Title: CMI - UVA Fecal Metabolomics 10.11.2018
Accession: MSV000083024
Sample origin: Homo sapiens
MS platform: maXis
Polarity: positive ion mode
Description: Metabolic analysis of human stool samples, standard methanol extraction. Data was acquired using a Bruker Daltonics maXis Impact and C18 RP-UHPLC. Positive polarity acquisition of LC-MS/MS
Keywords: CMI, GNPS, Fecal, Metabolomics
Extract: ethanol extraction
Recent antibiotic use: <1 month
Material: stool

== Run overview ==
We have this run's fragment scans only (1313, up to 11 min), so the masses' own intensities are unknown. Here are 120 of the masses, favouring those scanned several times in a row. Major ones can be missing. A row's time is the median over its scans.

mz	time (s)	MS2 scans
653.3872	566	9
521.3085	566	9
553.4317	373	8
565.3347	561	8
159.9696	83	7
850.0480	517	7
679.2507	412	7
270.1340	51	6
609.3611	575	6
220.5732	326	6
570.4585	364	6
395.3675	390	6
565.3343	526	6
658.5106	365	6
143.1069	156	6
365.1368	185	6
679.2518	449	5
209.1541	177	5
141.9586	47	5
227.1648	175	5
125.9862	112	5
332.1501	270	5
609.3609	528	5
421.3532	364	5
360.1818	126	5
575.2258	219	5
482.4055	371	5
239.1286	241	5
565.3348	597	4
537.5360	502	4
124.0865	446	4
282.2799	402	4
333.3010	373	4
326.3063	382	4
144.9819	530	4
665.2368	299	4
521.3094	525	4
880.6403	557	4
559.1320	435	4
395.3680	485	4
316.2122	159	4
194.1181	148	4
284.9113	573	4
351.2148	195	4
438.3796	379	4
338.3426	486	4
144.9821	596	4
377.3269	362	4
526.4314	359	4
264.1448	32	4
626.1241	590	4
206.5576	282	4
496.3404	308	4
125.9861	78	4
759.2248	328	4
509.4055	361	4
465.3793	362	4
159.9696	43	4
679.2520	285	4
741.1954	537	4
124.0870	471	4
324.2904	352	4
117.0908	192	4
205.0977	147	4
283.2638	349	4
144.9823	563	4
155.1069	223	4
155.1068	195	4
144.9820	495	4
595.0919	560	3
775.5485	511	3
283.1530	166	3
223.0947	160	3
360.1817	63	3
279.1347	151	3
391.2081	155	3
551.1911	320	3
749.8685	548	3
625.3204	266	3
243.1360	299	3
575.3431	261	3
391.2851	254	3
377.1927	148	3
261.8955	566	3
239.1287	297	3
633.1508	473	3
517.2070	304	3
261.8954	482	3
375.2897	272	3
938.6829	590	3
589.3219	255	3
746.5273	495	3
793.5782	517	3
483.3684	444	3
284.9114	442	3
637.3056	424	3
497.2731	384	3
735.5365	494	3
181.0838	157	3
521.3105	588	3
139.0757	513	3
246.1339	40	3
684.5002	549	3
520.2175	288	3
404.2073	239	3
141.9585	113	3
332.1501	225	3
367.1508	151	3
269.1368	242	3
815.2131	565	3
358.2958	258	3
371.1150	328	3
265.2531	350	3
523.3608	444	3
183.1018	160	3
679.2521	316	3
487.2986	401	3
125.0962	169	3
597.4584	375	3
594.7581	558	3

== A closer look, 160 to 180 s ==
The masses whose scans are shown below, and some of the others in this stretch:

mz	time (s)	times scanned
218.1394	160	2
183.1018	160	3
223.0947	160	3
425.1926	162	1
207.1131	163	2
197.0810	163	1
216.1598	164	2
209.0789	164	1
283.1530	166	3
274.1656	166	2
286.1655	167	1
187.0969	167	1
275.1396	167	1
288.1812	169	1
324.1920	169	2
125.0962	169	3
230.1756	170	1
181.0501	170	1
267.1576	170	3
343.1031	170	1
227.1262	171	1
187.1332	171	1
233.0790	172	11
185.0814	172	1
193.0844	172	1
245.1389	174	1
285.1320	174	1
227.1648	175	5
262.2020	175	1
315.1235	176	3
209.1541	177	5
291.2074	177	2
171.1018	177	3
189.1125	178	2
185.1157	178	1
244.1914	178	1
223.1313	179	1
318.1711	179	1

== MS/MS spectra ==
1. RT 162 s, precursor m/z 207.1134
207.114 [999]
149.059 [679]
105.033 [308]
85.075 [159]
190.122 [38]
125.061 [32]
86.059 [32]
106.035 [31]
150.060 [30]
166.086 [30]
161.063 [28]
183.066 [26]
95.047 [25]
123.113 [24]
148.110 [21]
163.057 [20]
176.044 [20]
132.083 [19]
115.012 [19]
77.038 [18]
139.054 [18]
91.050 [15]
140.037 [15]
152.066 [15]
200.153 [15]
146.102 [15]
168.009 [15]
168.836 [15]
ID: Ion C11H15N2O2+, likely [M+H]+ of C11H14N2O2; structure open.
Ranked candidates for C11H14N2O2 [M+H]+:
CC(N)=NCCOC(=O)c1ccccc1 (in silico) (0.05)
2-(methyliminomethylamino)ethyl benzoate, CN=CNCCOC(=O)c1ccccc1 (0.05)
none of these (0.90)

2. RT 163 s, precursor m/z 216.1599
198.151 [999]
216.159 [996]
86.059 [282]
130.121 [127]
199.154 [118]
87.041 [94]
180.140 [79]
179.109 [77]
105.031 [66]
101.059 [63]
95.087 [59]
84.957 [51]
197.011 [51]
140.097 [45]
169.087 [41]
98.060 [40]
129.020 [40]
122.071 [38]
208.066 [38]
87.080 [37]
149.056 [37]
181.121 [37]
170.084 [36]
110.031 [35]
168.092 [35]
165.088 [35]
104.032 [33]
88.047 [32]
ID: Ion formula C11H22NO3+; adduct and structure open. A better scan would help confirm this.

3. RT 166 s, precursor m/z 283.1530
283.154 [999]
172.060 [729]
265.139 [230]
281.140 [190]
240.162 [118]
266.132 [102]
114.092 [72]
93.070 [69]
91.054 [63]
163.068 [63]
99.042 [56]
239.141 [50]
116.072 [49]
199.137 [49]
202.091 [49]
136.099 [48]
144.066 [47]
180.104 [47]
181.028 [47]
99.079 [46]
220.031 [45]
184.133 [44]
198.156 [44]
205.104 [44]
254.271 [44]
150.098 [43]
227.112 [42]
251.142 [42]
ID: Tentative composition C15H23O5+. A better scan would help confirm this.

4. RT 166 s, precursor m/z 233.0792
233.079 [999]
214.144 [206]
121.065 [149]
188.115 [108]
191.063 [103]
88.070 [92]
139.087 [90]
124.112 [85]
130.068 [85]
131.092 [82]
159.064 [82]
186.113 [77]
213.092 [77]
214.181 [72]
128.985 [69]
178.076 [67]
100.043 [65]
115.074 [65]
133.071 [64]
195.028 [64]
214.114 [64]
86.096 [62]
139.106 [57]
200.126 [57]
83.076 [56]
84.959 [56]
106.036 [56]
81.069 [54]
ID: Low-mass fragments fit 121.065 C8H9O+, 86.096 C5H12N+. No confident formula. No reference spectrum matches.

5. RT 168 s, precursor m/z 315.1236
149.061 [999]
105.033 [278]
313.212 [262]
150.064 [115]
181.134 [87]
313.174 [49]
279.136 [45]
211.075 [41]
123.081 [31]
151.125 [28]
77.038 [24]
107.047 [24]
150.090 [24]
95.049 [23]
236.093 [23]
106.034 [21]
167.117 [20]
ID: Ion C18H19O5+, likely [M+H]+ of C18H18O5; structure open. A better scan would help confirm this.
Ranked candidates for C18H18O5 [M+H]+:
Diethylene glycol dibenzoate, O=C(OCCOCCOC(=O)c1ccccc1)c1ccccc1 (0.40)
none of these (0.60)

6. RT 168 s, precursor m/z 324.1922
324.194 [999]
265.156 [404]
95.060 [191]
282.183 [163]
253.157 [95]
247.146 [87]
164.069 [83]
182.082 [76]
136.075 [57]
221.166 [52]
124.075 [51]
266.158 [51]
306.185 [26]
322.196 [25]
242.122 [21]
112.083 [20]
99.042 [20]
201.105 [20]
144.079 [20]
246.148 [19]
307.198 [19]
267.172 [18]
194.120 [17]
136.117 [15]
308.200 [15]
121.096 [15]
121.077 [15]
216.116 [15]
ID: Tentative composition C16H26N3O4+.

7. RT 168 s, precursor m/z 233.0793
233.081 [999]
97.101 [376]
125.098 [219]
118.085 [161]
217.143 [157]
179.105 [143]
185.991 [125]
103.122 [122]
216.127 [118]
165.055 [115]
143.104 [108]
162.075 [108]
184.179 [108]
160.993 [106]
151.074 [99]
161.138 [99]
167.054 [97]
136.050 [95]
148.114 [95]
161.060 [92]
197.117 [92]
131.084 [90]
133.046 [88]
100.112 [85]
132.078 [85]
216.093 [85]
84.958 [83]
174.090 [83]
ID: Low-mass fragments fit 118.085 C5H12NO2+, 100.112 C6H14N+, 97.101 C7H13+. No confident formula. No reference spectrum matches.

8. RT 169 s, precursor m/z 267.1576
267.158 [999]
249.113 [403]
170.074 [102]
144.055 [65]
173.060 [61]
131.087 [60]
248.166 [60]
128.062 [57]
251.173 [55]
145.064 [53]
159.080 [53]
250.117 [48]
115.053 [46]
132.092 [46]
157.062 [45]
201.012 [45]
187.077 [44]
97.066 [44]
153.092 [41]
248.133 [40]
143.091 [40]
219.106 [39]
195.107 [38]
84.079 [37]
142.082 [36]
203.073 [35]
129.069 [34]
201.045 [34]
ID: Tentative composition C15H23O4+. A better scan would help confirm this.

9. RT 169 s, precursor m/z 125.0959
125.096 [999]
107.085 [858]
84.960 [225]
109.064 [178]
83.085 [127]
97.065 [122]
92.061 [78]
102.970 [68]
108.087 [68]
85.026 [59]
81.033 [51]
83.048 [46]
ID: Fragments: 109.064 C7H9O+, 107.085 C8H11+, 97.065 C6H9O+, 83.085 C6H11+, 81.033 C5H5O+. Ion formula C8H13O+; adduct and structure open.

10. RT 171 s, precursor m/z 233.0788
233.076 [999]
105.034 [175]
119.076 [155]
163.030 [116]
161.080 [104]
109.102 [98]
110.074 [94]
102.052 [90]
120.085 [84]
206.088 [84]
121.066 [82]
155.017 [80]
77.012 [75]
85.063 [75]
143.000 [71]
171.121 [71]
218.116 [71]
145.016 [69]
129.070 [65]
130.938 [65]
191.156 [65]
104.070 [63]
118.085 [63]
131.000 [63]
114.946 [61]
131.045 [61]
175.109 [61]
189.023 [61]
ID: Low-mass fragments fit 129.070 C10H9+, 121.066 C8H9O+, 109.102 C8H13+, 104.070 C4H10NO2+. No confident formula. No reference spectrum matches.

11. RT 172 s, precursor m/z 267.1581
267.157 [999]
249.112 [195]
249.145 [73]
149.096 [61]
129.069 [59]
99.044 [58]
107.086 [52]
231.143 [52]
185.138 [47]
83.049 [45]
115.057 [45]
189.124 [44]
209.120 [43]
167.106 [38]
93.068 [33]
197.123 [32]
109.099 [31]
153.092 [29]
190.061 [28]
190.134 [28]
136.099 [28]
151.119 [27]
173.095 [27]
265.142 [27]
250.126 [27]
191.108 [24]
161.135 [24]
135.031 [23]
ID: Ion formula C15H23O4+; adduct and structure open. A better scan would help confirm this.

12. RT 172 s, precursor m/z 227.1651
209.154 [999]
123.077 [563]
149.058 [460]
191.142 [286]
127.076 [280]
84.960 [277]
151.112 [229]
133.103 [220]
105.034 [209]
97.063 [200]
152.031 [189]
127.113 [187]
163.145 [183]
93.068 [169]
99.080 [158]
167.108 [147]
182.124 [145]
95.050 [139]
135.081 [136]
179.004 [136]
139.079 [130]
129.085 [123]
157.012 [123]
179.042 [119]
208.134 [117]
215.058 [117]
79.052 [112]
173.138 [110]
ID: Mass differences fit H2O to 209.154. Ion formula C13H23O3+; adduct and structure open. Some main peaks are unassigned, so the spectrum may be mixed.

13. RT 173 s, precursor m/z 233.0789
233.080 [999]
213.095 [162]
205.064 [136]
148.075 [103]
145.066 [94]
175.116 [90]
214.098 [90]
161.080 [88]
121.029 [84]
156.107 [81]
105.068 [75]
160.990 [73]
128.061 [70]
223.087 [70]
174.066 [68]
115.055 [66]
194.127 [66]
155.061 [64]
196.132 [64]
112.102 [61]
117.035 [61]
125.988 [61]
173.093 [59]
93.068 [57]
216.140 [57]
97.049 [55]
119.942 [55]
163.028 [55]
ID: Tentative composition C11H14NaO4+. A better scan would help confirm this.

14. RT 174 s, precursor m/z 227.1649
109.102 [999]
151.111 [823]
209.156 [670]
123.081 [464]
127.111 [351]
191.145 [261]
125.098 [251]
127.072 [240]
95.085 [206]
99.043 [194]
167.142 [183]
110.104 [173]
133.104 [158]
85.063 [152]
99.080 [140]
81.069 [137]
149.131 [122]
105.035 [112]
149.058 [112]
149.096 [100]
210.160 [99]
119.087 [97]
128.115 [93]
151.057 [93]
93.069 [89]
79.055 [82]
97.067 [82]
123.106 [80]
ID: Ion C13H23O3+, likely [M+H]+ of C13H22O3; structure open. A better scan would help confirm this.

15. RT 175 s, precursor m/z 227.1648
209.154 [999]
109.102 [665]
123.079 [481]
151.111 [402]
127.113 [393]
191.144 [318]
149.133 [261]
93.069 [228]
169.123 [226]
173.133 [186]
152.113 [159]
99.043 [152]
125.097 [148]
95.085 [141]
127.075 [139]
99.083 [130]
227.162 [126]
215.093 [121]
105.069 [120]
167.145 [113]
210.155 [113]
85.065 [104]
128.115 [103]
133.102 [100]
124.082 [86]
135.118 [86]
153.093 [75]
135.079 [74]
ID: Assigned ions: 209.154 C13H21O2+, 109.102 C8H13+. Ion formula C13H23O3+; adduct and structure open.

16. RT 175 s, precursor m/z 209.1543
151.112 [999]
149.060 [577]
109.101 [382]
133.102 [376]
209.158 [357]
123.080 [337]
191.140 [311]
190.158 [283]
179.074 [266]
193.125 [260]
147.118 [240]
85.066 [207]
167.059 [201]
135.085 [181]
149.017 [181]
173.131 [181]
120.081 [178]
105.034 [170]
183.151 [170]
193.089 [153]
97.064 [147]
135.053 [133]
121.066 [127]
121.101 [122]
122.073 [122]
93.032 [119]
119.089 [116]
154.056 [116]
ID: Appears at about the same time as scan 14, and the two masses fit one molecule, C13H22O3, as [M+H]+ there and [M+H-H2O]+ here. Without that clue: Low-mass fragments fit 133.102 C10H13+, 121.101 C9H13+, 109.101 C8H13+. No confident formula. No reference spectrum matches.

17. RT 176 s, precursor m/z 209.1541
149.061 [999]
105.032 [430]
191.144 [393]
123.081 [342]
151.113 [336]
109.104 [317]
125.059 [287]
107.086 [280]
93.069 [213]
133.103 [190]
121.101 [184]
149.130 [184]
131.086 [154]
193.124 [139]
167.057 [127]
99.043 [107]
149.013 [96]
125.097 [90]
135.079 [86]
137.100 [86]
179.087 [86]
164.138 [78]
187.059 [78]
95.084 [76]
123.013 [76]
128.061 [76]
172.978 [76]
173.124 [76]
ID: Elutes with scan 14, and together they fit one molecule, C13H22O3, as [M+H]+ there and [M+H-H2O]+ here. That would make the ion C13H21O2+.
Ranked candidates for C13H20O2 [M+H]+:
CC(=O)C=CC12OC1(C)CCCC2(C)C (0.27)
Nectriatone C, CC(=O)C=CC1(C)C(C)CCC(=O)C1C (0.05)
4-(5-hydroxy-2,6,6-trimethylcyclohexen-1-yl)but-3-en-2-one, CC(=O)C=CC1=C(C)CCC(O)C1(C)C (0.03)
hydroxy-beta-ionone, CC(=O)C=CC1=C(C)CC(O)CC1(C)C (0.03)
none of these (0.62)

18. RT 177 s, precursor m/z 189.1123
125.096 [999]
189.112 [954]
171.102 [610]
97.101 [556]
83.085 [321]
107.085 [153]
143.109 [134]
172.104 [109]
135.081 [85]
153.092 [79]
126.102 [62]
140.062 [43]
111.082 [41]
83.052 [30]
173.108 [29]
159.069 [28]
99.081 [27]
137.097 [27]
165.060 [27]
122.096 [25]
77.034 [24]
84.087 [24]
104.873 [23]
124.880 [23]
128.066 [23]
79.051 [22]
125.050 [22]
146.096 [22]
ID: Putatively Azelaic acid (C9H16O4, [M+H]+): O=C(O)CCCCCCCC(=O)O

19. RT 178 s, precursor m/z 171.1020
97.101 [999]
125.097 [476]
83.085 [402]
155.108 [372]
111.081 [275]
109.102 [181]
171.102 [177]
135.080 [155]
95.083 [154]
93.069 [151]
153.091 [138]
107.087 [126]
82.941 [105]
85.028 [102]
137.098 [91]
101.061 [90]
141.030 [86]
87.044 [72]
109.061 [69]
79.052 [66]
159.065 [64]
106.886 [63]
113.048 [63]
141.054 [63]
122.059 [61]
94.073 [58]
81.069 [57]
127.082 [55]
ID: Appears at about the same time as scan 18, and the two masses fit one molecule, C9H16O4, as [M+H]+ there and [M+H-H2O]+ here. So this ion is probably C9H15O3+.

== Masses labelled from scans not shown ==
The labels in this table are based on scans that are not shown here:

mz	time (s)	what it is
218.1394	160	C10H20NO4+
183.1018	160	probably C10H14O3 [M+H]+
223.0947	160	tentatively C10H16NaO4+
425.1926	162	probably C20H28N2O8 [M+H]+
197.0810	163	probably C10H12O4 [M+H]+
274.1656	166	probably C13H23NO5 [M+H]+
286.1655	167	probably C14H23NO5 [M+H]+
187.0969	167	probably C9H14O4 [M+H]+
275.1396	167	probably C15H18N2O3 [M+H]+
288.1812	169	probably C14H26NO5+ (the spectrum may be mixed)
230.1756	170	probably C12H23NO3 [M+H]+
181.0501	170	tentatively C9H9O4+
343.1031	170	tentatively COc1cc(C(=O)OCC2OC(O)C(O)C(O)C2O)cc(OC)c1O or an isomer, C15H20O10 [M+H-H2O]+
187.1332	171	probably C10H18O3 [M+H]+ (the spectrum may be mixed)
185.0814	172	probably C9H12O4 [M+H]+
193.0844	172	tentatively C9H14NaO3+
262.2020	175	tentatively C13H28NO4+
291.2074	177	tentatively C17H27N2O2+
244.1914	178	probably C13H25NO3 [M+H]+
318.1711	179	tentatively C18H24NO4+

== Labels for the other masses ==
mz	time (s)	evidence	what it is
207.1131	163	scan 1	probably C11H14N2O2 [M+H]+
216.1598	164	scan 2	probably C11H22NO3+
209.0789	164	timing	probably [M+Na]+ of the molecule that gives 187.0969 (C9H14O4)
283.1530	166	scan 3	tentatively C15H23O5+
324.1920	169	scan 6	tentatively C16H26N3O4+
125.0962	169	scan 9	C8H13O+
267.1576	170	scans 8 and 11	tentatively C15H23O4+
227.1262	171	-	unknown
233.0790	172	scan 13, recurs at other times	tentatively C11H14NaO4+ (perhaps background, or a peak's tail)
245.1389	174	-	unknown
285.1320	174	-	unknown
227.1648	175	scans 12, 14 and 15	probably C13H22O3 [M+H]+
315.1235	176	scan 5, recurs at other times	probably C18H18O5 [M+H]+ (perhaps background, or a peak's tail)
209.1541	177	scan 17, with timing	probably [M+H-H2O]+ of the molecule that gives 227.1648 (C13H22O3)
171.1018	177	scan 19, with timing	probably [M+H-H2O]+ of the molecule that gives 189.1125 (putatively Azelaic acid)
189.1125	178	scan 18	putatively Azelaic acid, C9H16O4 [M+H]+
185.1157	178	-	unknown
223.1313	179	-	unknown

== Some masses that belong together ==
- At 167 s, 2 masses probably come from one molecule, C9H14O4: 187.0969 [M+H]+ and 209.0789 [M+Na]+.
- At 175 s, 2 masses probably come from one molecule, C13H22O3: 227.1648 [M+H]+ and 209.1541 [M+H-H2O]+.
- At 178 s, 2 masses probably come from one molecule, putatively Azelaic acid (C9H16O4): 189.1125 [M+H]+ and 171.1018 [M+H-H2O]+.